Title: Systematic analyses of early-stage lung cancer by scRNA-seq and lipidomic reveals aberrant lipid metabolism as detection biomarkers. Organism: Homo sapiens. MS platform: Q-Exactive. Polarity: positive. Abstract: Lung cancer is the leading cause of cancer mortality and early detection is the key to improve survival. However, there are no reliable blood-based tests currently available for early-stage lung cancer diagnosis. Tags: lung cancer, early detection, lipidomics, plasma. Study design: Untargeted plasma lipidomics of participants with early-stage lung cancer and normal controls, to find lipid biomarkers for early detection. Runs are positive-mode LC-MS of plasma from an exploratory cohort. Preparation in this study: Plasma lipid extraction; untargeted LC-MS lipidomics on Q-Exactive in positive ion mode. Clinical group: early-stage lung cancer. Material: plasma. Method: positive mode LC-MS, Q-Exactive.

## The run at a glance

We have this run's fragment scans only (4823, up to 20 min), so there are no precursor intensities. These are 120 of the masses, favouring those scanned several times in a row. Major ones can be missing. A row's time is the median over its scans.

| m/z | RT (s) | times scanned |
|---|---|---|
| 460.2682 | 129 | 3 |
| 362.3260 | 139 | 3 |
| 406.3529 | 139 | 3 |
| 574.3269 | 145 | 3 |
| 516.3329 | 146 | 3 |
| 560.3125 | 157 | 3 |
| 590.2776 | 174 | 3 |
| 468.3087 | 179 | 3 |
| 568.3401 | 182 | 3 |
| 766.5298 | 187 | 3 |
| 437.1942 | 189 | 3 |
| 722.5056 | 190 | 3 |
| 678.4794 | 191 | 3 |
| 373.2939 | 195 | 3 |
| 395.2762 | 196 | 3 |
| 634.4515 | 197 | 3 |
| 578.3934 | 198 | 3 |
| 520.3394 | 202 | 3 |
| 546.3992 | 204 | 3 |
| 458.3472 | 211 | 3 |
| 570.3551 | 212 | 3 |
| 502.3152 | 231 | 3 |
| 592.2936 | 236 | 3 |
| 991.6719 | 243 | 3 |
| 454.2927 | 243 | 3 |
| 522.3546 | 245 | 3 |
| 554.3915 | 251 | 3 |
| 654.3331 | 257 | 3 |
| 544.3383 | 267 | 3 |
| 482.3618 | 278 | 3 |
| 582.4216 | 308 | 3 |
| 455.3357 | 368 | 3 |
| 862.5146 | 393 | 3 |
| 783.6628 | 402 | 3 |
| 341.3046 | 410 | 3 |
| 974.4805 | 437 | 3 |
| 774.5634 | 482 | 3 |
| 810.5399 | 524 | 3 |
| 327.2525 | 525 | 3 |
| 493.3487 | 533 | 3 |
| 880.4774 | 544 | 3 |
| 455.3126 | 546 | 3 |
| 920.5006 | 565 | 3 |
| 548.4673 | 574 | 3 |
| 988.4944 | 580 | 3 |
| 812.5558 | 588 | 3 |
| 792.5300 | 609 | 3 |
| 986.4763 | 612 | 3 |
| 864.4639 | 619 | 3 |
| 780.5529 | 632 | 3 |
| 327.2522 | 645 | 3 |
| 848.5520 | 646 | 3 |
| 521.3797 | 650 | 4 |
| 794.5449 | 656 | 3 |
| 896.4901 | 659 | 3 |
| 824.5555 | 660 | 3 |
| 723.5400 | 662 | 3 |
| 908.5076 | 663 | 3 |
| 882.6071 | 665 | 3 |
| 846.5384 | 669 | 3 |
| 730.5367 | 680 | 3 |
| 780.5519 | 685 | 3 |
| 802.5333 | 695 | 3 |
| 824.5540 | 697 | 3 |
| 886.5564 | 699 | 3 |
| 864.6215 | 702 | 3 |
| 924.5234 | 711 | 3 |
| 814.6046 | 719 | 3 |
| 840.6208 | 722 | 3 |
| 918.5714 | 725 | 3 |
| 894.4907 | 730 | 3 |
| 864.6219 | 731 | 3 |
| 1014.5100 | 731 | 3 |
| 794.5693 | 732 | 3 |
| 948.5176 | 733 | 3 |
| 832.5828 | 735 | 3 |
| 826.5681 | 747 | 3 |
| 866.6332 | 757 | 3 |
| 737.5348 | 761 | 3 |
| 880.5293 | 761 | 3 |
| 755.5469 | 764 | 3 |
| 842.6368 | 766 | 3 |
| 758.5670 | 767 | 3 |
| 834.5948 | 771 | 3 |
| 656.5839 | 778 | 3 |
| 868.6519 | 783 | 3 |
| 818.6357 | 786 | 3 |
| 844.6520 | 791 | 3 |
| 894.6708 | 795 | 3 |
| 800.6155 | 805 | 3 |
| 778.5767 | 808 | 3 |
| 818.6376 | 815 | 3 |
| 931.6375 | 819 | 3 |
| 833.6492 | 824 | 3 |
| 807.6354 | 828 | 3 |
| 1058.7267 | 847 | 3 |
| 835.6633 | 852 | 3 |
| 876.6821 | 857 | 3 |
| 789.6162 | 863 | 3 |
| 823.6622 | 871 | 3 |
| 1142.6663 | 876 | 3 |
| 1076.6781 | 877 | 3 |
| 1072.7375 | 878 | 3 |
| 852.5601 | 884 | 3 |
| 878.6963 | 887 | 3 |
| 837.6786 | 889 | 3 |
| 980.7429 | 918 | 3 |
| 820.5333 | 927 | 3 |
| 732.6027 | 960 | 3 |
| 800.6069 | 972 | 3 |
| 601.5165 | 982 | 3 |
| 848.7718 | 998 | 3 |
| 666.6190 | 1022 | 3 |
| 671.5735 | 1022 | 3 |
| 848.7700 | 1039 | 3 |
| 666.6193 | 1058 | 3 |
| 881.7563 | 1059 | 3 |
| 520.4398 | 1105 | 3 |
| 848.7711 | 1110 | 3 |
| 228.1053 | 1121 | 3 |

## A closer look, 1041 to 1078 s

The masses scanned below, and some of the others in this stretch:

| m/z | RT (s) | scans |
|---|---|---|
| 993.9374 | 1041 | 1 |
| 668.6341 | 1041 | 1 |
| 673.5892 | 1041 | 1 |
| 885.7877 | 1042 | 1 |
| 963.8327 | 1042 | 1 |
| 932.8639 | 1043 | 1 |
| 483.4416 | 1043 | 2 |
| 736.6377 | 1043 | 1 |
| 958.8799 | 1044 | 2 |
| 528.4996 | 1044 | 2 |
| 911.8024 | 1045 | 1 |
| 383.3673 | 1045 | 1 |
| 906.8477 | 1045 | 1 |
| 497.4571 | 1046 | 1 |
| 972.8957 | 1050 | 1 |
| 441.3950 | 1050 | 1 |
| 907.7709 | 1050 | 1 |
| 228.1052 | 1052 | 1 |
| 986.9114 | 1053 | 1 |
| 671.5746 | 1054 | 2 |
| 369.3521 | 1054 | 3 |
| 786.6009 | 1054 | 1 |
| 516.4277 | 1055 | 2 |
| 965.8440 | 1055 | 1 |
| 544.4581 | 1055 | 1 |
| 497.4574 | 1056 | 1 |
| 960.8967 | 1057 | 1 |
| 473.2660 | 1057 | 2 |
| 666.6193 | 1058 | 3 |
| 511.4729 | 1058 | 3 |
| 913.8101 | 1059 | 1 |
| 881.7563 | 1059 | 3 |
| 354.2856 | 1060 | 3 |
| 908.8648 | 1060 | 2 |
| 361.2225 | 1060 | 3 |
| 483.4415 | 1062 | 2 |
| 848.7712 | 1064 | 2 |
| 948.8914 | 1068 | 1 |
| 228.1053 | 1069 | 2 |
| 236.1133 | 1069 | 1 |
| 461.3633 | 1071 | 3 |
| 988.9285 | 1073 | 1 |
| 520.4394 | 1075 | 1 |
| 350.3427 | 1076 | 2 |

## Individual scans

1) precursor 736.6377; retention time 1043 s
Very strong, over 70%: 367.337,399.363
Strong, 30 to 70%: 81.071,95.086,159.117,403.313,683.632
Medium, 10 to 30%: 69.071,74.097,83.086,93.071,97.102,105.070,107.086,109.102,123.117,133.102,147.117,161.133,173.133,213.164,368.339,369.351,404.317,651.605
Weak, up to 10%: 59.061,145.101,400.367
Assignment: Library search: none. No formula scored well. Small ions: 109.102 C8H13+, 107.086 C8H11+, 105.070 C8H9+, 97.102 C7H13+, 95.086 C7H11+, 93.071 C7H9+, 83.086 C6H11+, 81.071 C6H9+, 74.097 C4H12N+, 69.071 C5H9+, 59.061 C2H7N2+.

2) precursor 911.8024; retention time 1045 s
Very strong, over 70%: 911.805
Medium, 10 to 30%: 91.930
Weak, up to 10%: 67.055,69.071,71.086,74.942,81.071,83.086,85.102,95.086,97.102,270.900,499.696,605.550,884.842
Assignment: The ion is C57H108NaO6+. (p = 0.95). Class: Glycerolipids.
Peak assignments:
- 911.805 C57H108NaO6+ precursor
- 97.102 C7H13+
- 95.086 C7H11+
- 85.102 C6H13+
- 83.086 C6H11+
- 81.071 C6H9+
- 71.086 C5H11+
- 69.071 C5H9+
- 67.055 C5H7+

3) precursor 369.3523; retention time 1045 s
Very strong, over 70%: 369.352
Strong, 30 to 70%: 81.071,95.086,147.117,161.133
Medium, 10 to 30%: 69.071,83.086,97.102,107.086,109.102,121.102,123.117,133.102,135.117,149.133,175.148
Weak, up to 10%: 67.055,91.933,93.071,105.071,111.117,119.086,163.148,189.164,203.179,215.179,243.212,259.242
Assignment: The ion is C27H45+. (p = 1.00). Class: Steroids and steroid derivatives. May be an in-source fragment.
Peak assignments:
- 369.352 C27H45+ precursor
- 259.242 C19H31+
- 243.212 C18H27+
- 215.179 C16H23+
- 203.179 C15H23+
- 189.164 C14H21+
- 175.148 C13H19+
- 163.148 C12H19+
- 161.133 C12H17+
- 149.133 C11H17+
- 147.117 C11H15+
- 135.117 C10H15+
- 133.102 C10H13+
- 123.117 C9H15+
- 121.102 C9H13+
- 119.086 C9H11+
- 111.117 C8H15+
- 109.102 C8H13+
- 107.086 C8H11+
- 105.071 C8H9+
- 97.102 C7H13+
- 95.086 C7H11+
- 93.071 C7H9+
- 83.086 C6H11+
- 81.071 C6H9+
- 69.071 C5H9+
- 67.055 C5H7+

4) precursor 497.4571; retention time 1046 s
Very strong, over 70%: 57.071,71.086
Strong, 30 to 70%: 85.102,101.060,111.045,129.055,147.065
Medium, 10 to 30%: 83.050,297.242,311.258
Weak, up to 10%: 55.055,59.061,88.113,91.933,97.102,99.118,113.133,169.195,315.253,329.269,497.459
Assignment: The ion is C31H61O4+. (p = 0.99).
Peak assignments:
- 497.459 C31H61O4+ precursor
- 329.269 C19H37O4+
- 315.253 C18H35O4+
- 311.258 C19H35O3+
- 297.242 C18H33O3+
- 147.065 C6H11O4+
- 129.055 C6H9O3+
- 113.133 C8H17+
- 111.045 C6H7O2+
- 101.060 C5H9O2+
- 99.118 C7H15+
- 85.102 C6H13+
- 83.050 C5H7O+
- 71.086 C5H11+
- 57.071 C4H9+
- 55.055 C4H7+

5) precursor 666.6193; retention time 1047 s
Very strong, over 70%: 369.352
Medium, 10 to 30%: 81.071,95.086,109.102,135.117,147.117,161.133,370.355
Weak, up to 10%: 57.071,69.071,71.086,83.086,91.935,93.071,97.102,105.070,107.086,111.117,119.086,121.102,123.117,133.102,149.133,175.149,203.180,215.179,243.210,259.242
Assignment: Level 3: CE 18:2 | C45H76O2 | [M+NH4]+. Double-bond position and branching are not determined.
Peak assignments:
- 369.352 C27H45+
- 259.242 C19H31+
- 243.210 C18H27+
- 215.179 C16H23+
- 203.180 C15H23+
- 175.149 C13H19+
- 161.133 C12H17+
- 149.133 C11H17+
- 147.117 C11H15+
- 135.117 C10H15+
- 133.102 C10H13+
- 123.117 C9H15+
- 121.102 C9H13+
- 119.086 C9H11+
- 111.117 C8H15+
- 109.102 C8H13+
- 107.086 C8H11+
- 105.070 C8H9+
- 97.102 C7H13+
- 95.086 C7H11+
- 93.071 C7H9+
- 83.086 C6H11+
- 81.071 C6H9+
- 71.086 C5H11+

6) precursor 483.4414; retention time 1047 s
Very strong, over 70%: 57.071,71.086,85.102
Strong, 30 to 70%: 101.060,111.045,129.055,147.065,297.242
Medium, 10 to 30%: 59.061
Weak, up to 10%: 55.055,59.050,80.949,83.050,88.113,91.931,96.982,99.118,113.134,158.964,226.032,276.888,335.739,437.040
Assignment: C30H59O4+; most likely C30H58O4 as [M+H]+. No structure assigned. (p = 0.98). Class: Fatty Acyls.
Chance of each structure for C30H58O4 [M+H]+:
- bis(10-methylundecyl) hexanedioate, CC(C)CCCCCCCCCOC(=O)CCCCC(=O)OCCCCCCCCCC(C)C (0.24)
- didodecyl hexanedioate, CCCCCCCCCCCCOC(=O)CCCCC(=O)OCCCCCCCCCCCC (0.09)
- bis(2-ethyldecyl) hexanedioate, CCCCCCCCC(CC)COC(=O)CCCCC(=O)OCC(CC)CCCCCCCC (0.05)
- bis(2-butyloctyl) hexanedioate, CCCCCCC(CCCC)COC(=O)CCCCC(=O)OCC(CCCC)CCCCCC (0.04)
- something else (0.58)
Peak assignments:
- 297.242 C18H33O3+
- 147.065 C6H11O4+
- 129.055 C6H9O3+
- 111.045 C6H7O2+
- 101.060 C5H9O2+
- 99.118 C7H15+
- 85.102 C6H13+
- 83.050 C5H7O+
- 71.086 C5H11+
- 57.071 C4H9+
- 55.055 C4H7+

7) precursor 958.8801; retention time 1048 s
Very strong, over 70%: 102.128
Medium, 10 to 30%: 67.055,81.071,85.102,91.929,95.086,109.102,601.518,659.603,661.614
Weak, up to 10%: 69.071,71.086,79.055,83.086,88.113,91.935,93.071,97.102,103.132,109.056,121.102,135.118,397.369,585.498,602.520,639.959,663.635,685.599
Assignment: The ion is C61H116NO6+. (p = 0.99). Class: Glycerolipids.
Peak assignments:
- 661.614 C43H81O4+
- 659.603 C43H79O4+
- 601.518 C39H69O4+
- 109.102 C8H13+
- 97.102 C7H13+
- 95.086 C7H11+
- 93.071 C7H9+
- 85.102 C6H13+
- 83.086 C6H11+
- 81.071 C6H9+
- 79.055 C6H7+
- 69.071 C5H9+
- 67.055 C5H7+

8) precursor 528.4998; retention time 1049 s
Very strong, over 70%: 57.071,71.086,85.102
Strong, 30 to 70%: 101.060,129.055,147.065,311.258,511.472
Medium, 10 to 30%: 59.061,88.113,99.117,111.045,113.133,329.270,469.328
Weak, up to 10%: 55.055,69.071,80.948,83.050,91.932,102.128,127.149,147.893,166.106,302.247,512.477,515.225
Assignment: C32H66NO4+; most likely C32H62O4 as [M+NH4]+. No structure assigned. (p = 0.99).
Chance of each structure for C32H62O4 [M+NH4]+:
- bis(11-methyldodecyl) hexanedioate, CC(C)CCCCCCCCCCOC(=O)CCCCC(=O)OCCCCCCCCCCC(C)C (0.23)
- ditridecyl hexanedioate, CCCCCCCCCCCCCOC(=O)CCCCC(=O)OCCCCCCCCCCCCC (0.06)
- bis(3-butylnonyl) hexanedioate, CCCCCCC(CCCC)CCOC(=O)CCCCC(=O)OCCC(CCCC)CCCCCC (0.05)
- something else (0.66)
Peak assignments:
- 511.472 C32H63O4+ loss of NH3
- 329.270 C19H37O4+
- 147.065 C6H11O4+
- 129.055 C6H9O3+
- 113.133 C8H17+
- 111.045 C6H7O2+
- 101.060 C5H9O2+
- 99.117 C7H15+
- 85.102 C6H13+
- 83.050 C5H7O+
- 71.086 C5H11+
- 57.071 C4H9+

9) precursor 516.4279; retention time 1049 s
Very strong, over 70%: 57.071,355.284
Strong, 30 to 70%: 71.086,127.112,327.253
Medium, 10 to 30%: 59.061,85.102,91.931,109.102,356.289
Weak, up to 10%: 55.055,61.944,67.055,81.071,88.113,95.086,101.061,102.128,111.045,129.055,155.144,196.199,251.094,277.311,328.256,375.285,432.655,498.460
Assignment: C29H58NO6+; most likely C29H54O6 as [M+NH4]+. No structure assigned. (p = 0.95).
Peak assignments:
- 355.284 C21H39O4+
- 327.253 C19H35O4+
- 155.144 C10H19O+
- 129.055 C6H9O3+
- 127.112 C8H15O+
- 111.045 C6H7O2+
- 109.102 C8H13+
- 101.061 C5H9O2+
- 95.086 C7H11+
- 85.102 C6H13+
- 71.086 C5H11+
- 67.055 C5H7+
- 57.071 C4H9+

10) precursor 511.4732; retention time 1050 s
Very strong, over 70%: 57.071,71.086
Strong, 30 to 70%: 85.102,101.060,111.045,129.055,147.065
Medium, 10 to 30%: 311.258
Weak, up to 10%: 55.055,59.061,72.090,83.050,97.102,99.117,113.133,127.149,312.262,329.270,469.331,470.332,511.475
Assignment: The ion is C32H63O4+. (p = 0.99).
Peak assignments:
- 511.475 C32H63O4+ precursor
- 329.270 C19H37O4+
- 311.258 C19H35O3+
- 147.065 C6H11O4+
- 129.055 C6H9O3+
- 127.149 C9H19+
- 113.133 C8H17+
- 111.045 C6H7O2+
- 101.060 C5H9O2+
- 99.117 C7H15+
- 97.102 C7H13+
- 85.102 C6H13+
- 83.050 C5H7O+
- 71.086 C5H11+
- 57.071 C4H9+
- 55.055 C4H7+

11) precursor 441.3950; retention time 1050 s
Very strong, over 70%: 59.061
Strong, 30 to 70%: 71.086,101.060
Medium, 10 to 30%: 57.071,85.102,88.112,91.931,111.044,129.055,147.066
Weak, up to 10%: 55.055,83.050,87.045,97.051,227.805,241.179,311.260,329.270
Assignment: C27H53O4+; most likely C27H52O4 as [M+H]+. No structure assigned. (p = 0.90). Class: Fatty Acyls.
Chance of each structure for C27H52O4 [M+H]+:
- CCCCCCCCCCCCCOC(=O)CCCCC(=O)OCCCCCCCC (in silico) (0.14)
- something else (0.86)
Peak assignments:
- 241.179 C14H25O3+
- 147.066 C6H11O4+
- 129.055 C6H9O3+
- 111.044 C6H7O2+
- 101.060 C5H9O2+
- 85.102 C6H13+
- 83.050 C5H7O+
- 71.086 C5H11+
- 57.071 C4H9+

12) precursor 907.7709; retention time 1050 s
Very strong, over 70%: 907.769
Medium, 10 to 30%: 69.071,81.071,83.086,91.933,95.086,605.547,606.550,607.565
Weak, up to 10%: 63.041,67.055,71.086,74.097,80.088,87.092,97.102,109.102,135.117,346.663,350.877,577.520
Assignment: Tentative composition C57H104NaO6+.
Peak assignments:
- 907.769 C57H104NaO6+ precursor
- 605.547 C37H74NaO4+
- 135.117 C10H15+
- 109.102 C8H13+
- 97.102 C7H13+
- 95.086 C7H11+
- 83.086 C6H11+
- 81.071 C6H9+
- 71.086 C5H11+
- 69.071 C5H9+
- 67.055 C5H7+

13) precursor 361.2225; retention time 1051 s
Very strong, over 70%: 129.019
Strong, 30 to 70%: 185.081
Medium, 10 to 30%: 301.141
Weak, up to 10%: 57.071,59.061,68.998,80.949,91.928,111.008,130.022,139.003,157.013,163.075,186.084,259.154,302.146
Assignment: Putatively Tributyl citrate (C18H32O7, [M+H]+): C(O)(CC(=O)OCCCC)(CC(=O)OCCCC)C(=O)OCCCC.
Peak assignments:
- 185.081 C9H13O4+
- 157.013 C6H5O5+
- 129.019 C5H5O4+
- 111.008 C5H3O3+
- 68.998 C3HO2+
- 57.071 C4H9+ (piece *CCCC)

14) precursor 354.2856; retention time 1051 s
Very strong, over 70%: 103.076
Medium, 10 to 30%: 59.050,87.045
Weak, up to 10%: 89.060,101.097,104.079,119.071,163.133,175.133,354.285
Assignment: C17H40NO6+; most likely C17H36O6 as [M+NH4]+. No structure assigned. (p = 0.95).
Chance of each structure for C17H36O6 [M+NH4]+:
- CCCCOCCOCCOCOCCOCCOCCCC (0.42)
- something else (0.58)
Peak assignments:
- 354.285 C17H40NO6+ precursor
- 175.133 C9H19O3+
- 103.076 C5H11O2+
- 87.045 C4H7O2+
- 59.050 C3H7O+

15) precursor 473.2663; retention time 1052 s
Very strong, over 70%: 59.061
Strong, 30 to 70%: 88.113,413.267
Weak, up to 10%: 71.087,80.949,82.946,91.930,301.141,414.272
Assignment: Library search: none. No formula scored well. Small ions: 88.113 C5H14N+, 59.061 C2H7N2+.

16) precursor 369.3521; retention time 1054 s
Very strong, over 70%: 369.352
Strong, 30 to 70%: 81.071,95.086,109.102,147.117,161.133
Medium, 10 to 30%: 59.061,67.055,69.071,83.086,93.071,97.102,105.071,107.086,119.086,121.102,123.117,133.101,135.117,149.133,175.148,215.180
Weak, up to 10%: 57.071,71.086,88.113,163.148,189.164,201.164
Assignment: The ion is C27H45+. May be an in-source fragment. (p = 1.00).
Peak assignments:
- 369.352 C27H45+ precursor
- 215.180 C16H23+
- 201.164 C15H21+
- 189.164 C14H21+
- 175.148 C13H19+
- 163.148 C12H19+
- 161.133 C12H17+
- 149.133 C11H17+
- 147.117 C11H15+
- 135.117 C10H15+
- 133.101 C10H13+
- 123.117 C9H15+
- 121.102 C9H13+
- 119.086 C9H11+
- 109.102 C8H13+
- 107.086 C8H11+
- 105.071 C8H9+
- 97.102 C7H13+
- 95.086 C7H11+
- 93.071 C7H9+
- 83.086 C6H11+
- 81.071 C6H9+
- 71.086 C5H11+
- 69.071 C5H9+
- 67.055 C5H7+
- 57.071 C4H9+

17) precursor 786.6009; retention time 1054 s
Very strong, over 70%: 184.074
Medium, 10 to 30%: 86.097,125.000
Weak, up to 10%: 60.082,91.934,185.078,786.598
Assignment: [M+H]+ of PC 36:2, C44H84NO8P (rule-based lipid annotation). Sum composition; the individual chains are not resolved.
Peak assignments:
- 786.598 C44H85NO8P+ precursor
- 184.074 C5H15NO4P+
- 125.000 C2H6O4P+
- 86.097 C5H12N+

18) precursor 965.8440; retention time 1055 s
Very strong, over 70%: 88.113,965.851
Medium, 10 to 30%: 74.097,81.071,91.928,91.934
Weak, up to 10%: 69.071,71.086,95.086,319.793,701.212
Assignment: The ion is C61H114NaO6+. This ion alone may not settle the call. Much of the strong signal is not assigned to this ion.

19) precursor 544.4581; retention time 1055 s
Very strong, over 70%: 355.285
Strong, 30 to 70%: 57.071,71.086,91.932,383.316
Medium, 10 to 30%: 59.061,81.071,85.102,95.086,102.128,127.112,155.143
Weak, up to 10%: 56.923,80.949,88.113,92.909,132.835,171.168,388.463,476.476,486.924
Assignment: C31H62NO6+; most likely C31H58O6 as [M+NH4]+. No structure assigned. (p = 0.97). Class: Glycerolipids.
Peak assignments:
- 383.316 C23H43O4+
- 355.285 C21H39O4+
- 155.143 C10H19O+
- 127.112 C8H15O+
- 95.086 C7H11+
- 85.102 C6H13+
- 81.071 C6H9+
- 71.086 C5H11+
- 57.071 C4H9+

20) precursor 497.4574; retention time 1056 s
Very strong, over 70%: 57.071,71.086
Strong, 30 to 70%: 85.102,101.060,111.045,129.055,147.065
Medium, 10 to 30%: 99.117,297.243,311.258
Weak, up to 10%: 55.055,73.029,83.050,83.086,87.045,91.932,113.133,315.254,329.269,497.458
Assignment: The ion is C31H61O4+. (p = 0.99).
Peak assignments:
- 497.458 C31H61O4+ precursor
- 329.269 C19H37O4+
- 315.254 C18H35O4+
- 311.258 C19H35O3+
- 297.243 C18H33O3+
- 147.065 C6H11O4+
- 129.055 C6H9O3+
- 113.133 C8H17+
- 111.045 C6H7O2+
- 101.060 C5H9O2+
- 99.117 C7H15+
- 87.045 C4H7O2+
- 85.102 C6H13+
- 83.050 C5H7O+
- 71.086 C5H11+
- 57.071 C4H9+
- 55.055 C4H7+

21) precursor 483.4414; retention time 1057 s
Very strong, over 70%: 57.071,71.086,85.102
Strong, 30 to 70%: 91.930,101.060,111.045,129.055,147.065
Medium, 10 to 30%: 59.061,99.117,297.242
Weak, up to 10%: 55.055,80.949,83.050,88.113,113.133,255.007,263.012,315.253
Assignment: C30H59O4+; most likely C30H58O4 as [M+H]+. No structure assigned. (p = 0.98). Class: Fatty Acyls.
Chance of each structure for C30H58O4 [M+H]+:
- bis(10-methylundecyl) hexanedioate, CC(C)CCCCCCCCCOC(=O)CCCCC(=O)OCCCCCCCCCC(C)C (0.24)
- didodecyl hexanedioate, CCCCCCCCCCCCOC(=O)CCCCC(=O)OCCCCCCCCCCCC (0.09)
- bis(2-ethyldecyl) hexanedioate, CCCCCCCCC(CC)COC(=O)CCCCC(=O)OCC(CC)CCCCCCCC (0.05)
- bis(2-butyloctyl) hexanedioate, CCCCCCC(CCCC)COC(=O)CCCCC(=O)OCC(CCCC)CCCCCC (0.04)
- something else (0.58)
Peak assignments:
- 315.253 C18H35O4+
- 297.242 C18H33O3+
- 147.065 C6H11O4+
- 129.055 C6H9O3+
- 113.133 C8H17+
- 111.045 C6H7O2+
- 101.060 C5H9O2+
- 99.117 C7H15+
- 85.102 C6H13+
- 83.050 C5H7O+
- 71.086 C5H11+
- 57.071 C4H9+
- 55.055 C4H7+

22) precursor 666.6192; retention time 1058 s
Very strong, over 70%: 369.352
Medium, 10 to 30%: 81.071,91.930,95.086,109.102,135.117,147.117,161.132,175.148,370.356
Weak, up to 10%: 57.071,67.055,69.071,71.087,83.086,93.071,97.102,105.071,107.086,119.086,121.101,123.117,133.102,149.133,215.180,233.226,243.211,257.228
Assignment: Lipid: CE 18:2 (C45H76O2, [M+NH4]+).
Peak assignments:
- 369.352 C27H45+
- 243.211 C18H27+
- 175.148 C13H19+
- 161.132 C12H17+
- 149.133 C11H17+
- 147.117 C11H15+
- 135.117 C10H15+
- 121.101 C9H13+
- 109.102 C8H13+
- 107.086 C8H11+
- 95.086 C7H11+
- 83.086 C6H11+
- 81.071 C6H9+
- 69.071 C5H9+

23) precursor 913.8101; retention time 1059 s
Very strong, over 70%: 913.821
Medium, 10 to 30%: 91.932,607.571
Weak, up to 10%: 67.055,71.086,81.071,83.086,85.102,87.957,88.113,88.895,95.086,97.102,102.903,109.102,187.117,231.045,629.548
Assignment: The ion is C57H110NaO6+. (p = 0.90). Class: Glycerolipids. This ion alone may not settle the call.
Peak assignments:
- 913.821 C57H110NaO6+ precursor
- 629.548 C39H74NaO4+
- 109.102 C8H13+
- 97.102 C7H13+
- 95.086 C7H11+
- 85.102 C6H13+
- 83.086 C6H11+
- 81.071 C6H9+
- 71.086 C5H11+
- 67.055 C5H7+

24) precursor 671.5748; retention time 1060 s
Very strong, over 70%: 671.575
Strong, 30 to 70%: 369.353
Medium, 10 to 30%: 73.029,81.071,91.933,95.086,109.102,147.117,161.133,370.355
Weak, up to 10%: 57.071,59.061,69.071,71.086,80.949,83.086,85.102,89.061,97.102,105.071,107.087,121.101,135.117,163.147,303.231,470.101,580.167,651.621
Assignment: This mass peaks at the same time as that of scan 5, and together they fit one molecule, C45H76O2, as [M+NH4]+ there and [M+Na]+ here. That would make the ion C45H76NaO2+.
Peak assignments:
- 671.575 C45H76NaO2+ precursor
- 161.133 C12H17+
- 147.117 C11H15+
- 135.117 C10H15+
- 121.101 C9H13+
- 109.102 C8H13+
- 107.087 C8H11+
- 105.071 C8H9+
- 97.102 C7H13+
- 95.086 C7H11+
- 85.102 C6H13+
- 83.086 C6H11+
- 81.071 C6H9+
- 73.029 C3H5O2+
- 71.086 C5H11+
- 69.071 C5H9+
- 57.071 C4H9+

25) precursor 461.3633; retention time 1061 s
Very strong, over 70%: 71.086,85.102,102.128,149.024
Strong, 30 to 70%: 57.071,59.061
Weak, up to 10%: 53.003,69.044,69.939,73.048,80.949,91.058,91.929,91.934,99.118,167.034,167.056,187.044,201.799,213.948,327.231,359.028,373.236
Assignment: C29H49O4+; most likely C29H48O4 as [M+H]+. No structure assigned. (p = 0.87).
Peak assignments:
- 167.034 C8H7O4+
- 149.024 C8H5O3+
- 99.118 C7H15+
- 85.102 C6H13+
- 71.086 C5H11+
- 57.071 C4H9+

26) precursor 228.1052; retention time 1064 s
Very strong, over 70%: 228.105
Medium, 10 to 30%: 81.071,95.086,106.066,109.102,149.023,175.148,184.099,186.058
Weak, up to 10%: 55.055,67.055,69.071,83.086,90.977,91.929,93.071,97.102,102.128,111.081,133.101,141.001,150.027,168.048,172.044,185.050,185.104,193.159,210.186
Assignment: Tentative composition C11H18NO2S+. This spectrum alone may not be enough to confirm it. (p = 0.74).
Peak assignments:
- 228.105 C11H18NO2S+ precursor
- 186.058 C8H12NO2S+ loss of C3H6
- 172.044 C7H10NO2S+ loss of C4H8
- 168.048 C8H10NOS+ loss of C3H8O
- 141.001 C6H5O2S+ loss of C5H13N
- 133.101 C10H13+ loss of CH5NO2S
- 111.081 C7H11O+
- 109.102 C8H13+
- 106.066 C7H8N+
- 97.102 C7H13+
- 95.086 C7H11+
- 93.071 C7H9+
- 83.086 C6H11+
- 81.071 C6H9+
- 69.071 C5H9+
- 67.055 C5H7+
- 55.055 C4H7+

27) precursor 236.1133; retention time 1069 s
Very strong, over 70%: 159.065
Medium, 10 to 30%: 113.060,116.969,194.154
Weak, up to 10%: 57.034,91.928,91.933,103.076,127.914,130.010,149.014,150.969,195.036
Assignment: Tentatively triacetin, CC(=O)OCC(COC(C)=O)OC(C)=O (C9H14O6, [M+NH4]+). (p = 0.53).
Chance of each structure for C9H14O6 [M+NH4]+:
- triacetin, CC(=O)OCC(COC(C)=O)OC(C)=O (0.53)
- 1,1-diacetyloxypropan-2-yl acetate, CC(=O)OC(C)C(OC(C)=O)OC(C)=O (0.04)
- something else (0.43)
Peak assignments:
- 159.065 C7H11O4+ loss of C2H7NO2
- 113.060 C6H9O2+
- 57.034 C3H5O+

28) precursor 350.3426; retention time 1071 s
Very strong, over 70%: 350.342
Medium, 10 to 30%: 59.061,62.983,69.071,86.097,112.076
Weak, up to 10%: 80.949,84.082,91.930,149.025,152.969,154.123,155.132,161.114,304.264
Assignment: C23H44NO+; most likely C23H43NO as [M+H]+. No structure assigned. (p = 0.87). Class: Piperidines.
Peak assignments:
- 350.342 C23H44NO+ precursor
- 154.123 C9H16NO+
- 112.076 C6H10NO+
- 86.097 C5H12N+
- 84.082 C5H10N+
- 69.071 C5H9+

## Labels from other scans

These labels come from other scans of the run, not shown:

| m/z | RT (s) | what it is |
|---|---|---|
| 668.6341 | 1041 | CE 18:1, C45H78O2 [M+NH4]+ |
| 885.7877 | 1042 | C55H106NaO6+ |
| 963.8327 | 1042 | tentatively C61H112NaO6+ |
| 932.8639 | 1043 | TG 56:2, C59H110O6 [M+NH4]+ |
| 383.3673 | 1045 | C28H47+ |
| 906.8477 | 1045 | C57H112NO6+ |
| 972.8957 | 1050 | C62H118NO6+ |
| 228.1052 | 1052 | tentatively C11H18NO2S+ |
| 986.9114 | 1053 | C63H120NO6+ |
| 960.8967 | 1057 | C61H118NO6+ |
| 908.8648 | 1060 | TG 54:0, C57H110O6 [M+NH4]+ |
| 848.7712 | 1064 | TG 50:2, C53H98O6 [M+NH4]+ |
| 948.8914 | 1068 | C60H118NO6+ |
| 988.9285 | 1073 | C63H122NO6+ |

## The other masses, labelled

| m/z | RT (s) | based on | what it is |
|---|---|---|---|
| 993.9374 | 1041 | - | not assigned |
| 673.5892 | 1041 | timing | probably [M+Na]+ of the molecule that gives 668.6341 (CE 18:1) |
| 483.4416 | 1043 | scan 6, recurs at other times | probably C30H58O4 [M+H]+ (perhaps background, or a peak's tail) |
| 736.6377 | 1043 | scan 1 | not assigned |
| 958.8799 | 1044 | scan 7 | C61H116NO6+ |
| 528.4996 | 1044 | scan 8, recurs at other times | probably C32H62O4 [M+NH4]+ (perhaps background, or a peak's tail) |
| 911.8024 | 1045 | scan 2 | C57H108NaO6+ |
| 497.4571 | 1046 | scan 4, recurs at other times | C31H61O4+ (perhaps background, or a peak's tail) |
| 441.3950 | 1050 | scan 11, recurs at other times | probably C27H52O4 [M+H]+ (perhaps background, or a peak's tail) |
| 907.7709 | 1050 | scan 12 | tentatively C57H104NaO6+ |
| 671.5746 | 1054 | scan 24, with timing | probably [M+Na]+ of the molecule that gives 666.6193 (CE 18:2) |
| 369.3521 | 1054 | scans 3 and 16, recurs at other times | C27H45+ (perhaps background, or a peak's tail) |
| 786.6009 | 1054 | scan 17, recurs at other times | PC 36:2, C44H84NO8P [M+H]+ (perhaps background, or a peak's tail) |
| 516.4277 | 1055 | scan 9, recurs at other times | probably C29H54O6 [M+NH4]+ (perhaps background, or a peak's tail) |
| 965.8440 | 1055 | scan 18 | probably C61H114NaO6+ (the spectrum may be mixed) |
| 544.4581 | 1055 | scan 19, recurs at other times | probably C31H58O6 [M+NH4]+ (perhaps background, or a peak's tail) |
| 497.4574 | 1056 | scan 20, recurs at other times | C31H61O4+ (perhaps background, or a peak's tail) |
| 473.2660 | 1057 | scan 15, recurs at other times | not assigned (perhaps background, or a peak's tail) |
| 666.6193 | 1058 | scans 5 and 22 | CE 18:2, C45H76O2 [M+NH4]+ |
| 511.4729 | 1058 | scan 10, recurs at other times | C32H63O4+ (perhaps background, or a peak's tail) |
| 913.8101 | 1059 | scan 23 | probably C57H110NaO6+ |
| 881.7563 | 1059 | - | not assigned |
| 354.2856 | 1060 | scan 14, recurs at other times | probably C17H36O6 [M+NH4]+ (perhaps background, or a peak's tail) |
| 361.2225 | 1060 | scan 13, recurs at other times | putatively Tributyl citrate, C18H32O7 [M+H]+, usually a lab contaminant (perhaps background, or a peak's tail) |
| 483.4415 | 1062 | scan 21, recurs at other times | probably C30H58O4 [M+H]+ (perhaps background, or a peak's tail) |
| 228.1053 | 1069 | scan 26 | tentatively C11H18NO2S+ |
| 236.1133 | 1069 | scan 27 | tentatively triacetin, C9H14O6 [M+NH4]+ |
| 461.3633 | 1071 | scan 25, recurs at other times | probably C29H48O4 [M+H]+ (perhaps background, or a peak's tail) |
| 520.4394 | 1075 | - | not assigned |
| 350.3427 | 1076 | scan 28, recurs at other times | probably C23H43NO [M+H]+ (perhaps background, or a peak's tail) |

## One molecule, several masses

- At 1041 s, 2 masses probably come from one molecule, CE 18:1 (C45H78O2): 668.6341 [M+NH4]+ and 673.5892 [M+Na]+.
- At 1058 s, 2 masses probably come from one molecule, CE 18:2 (C45H76O2): 666.6193 [M+NH4]+ and 671.5746 [M+Na]+.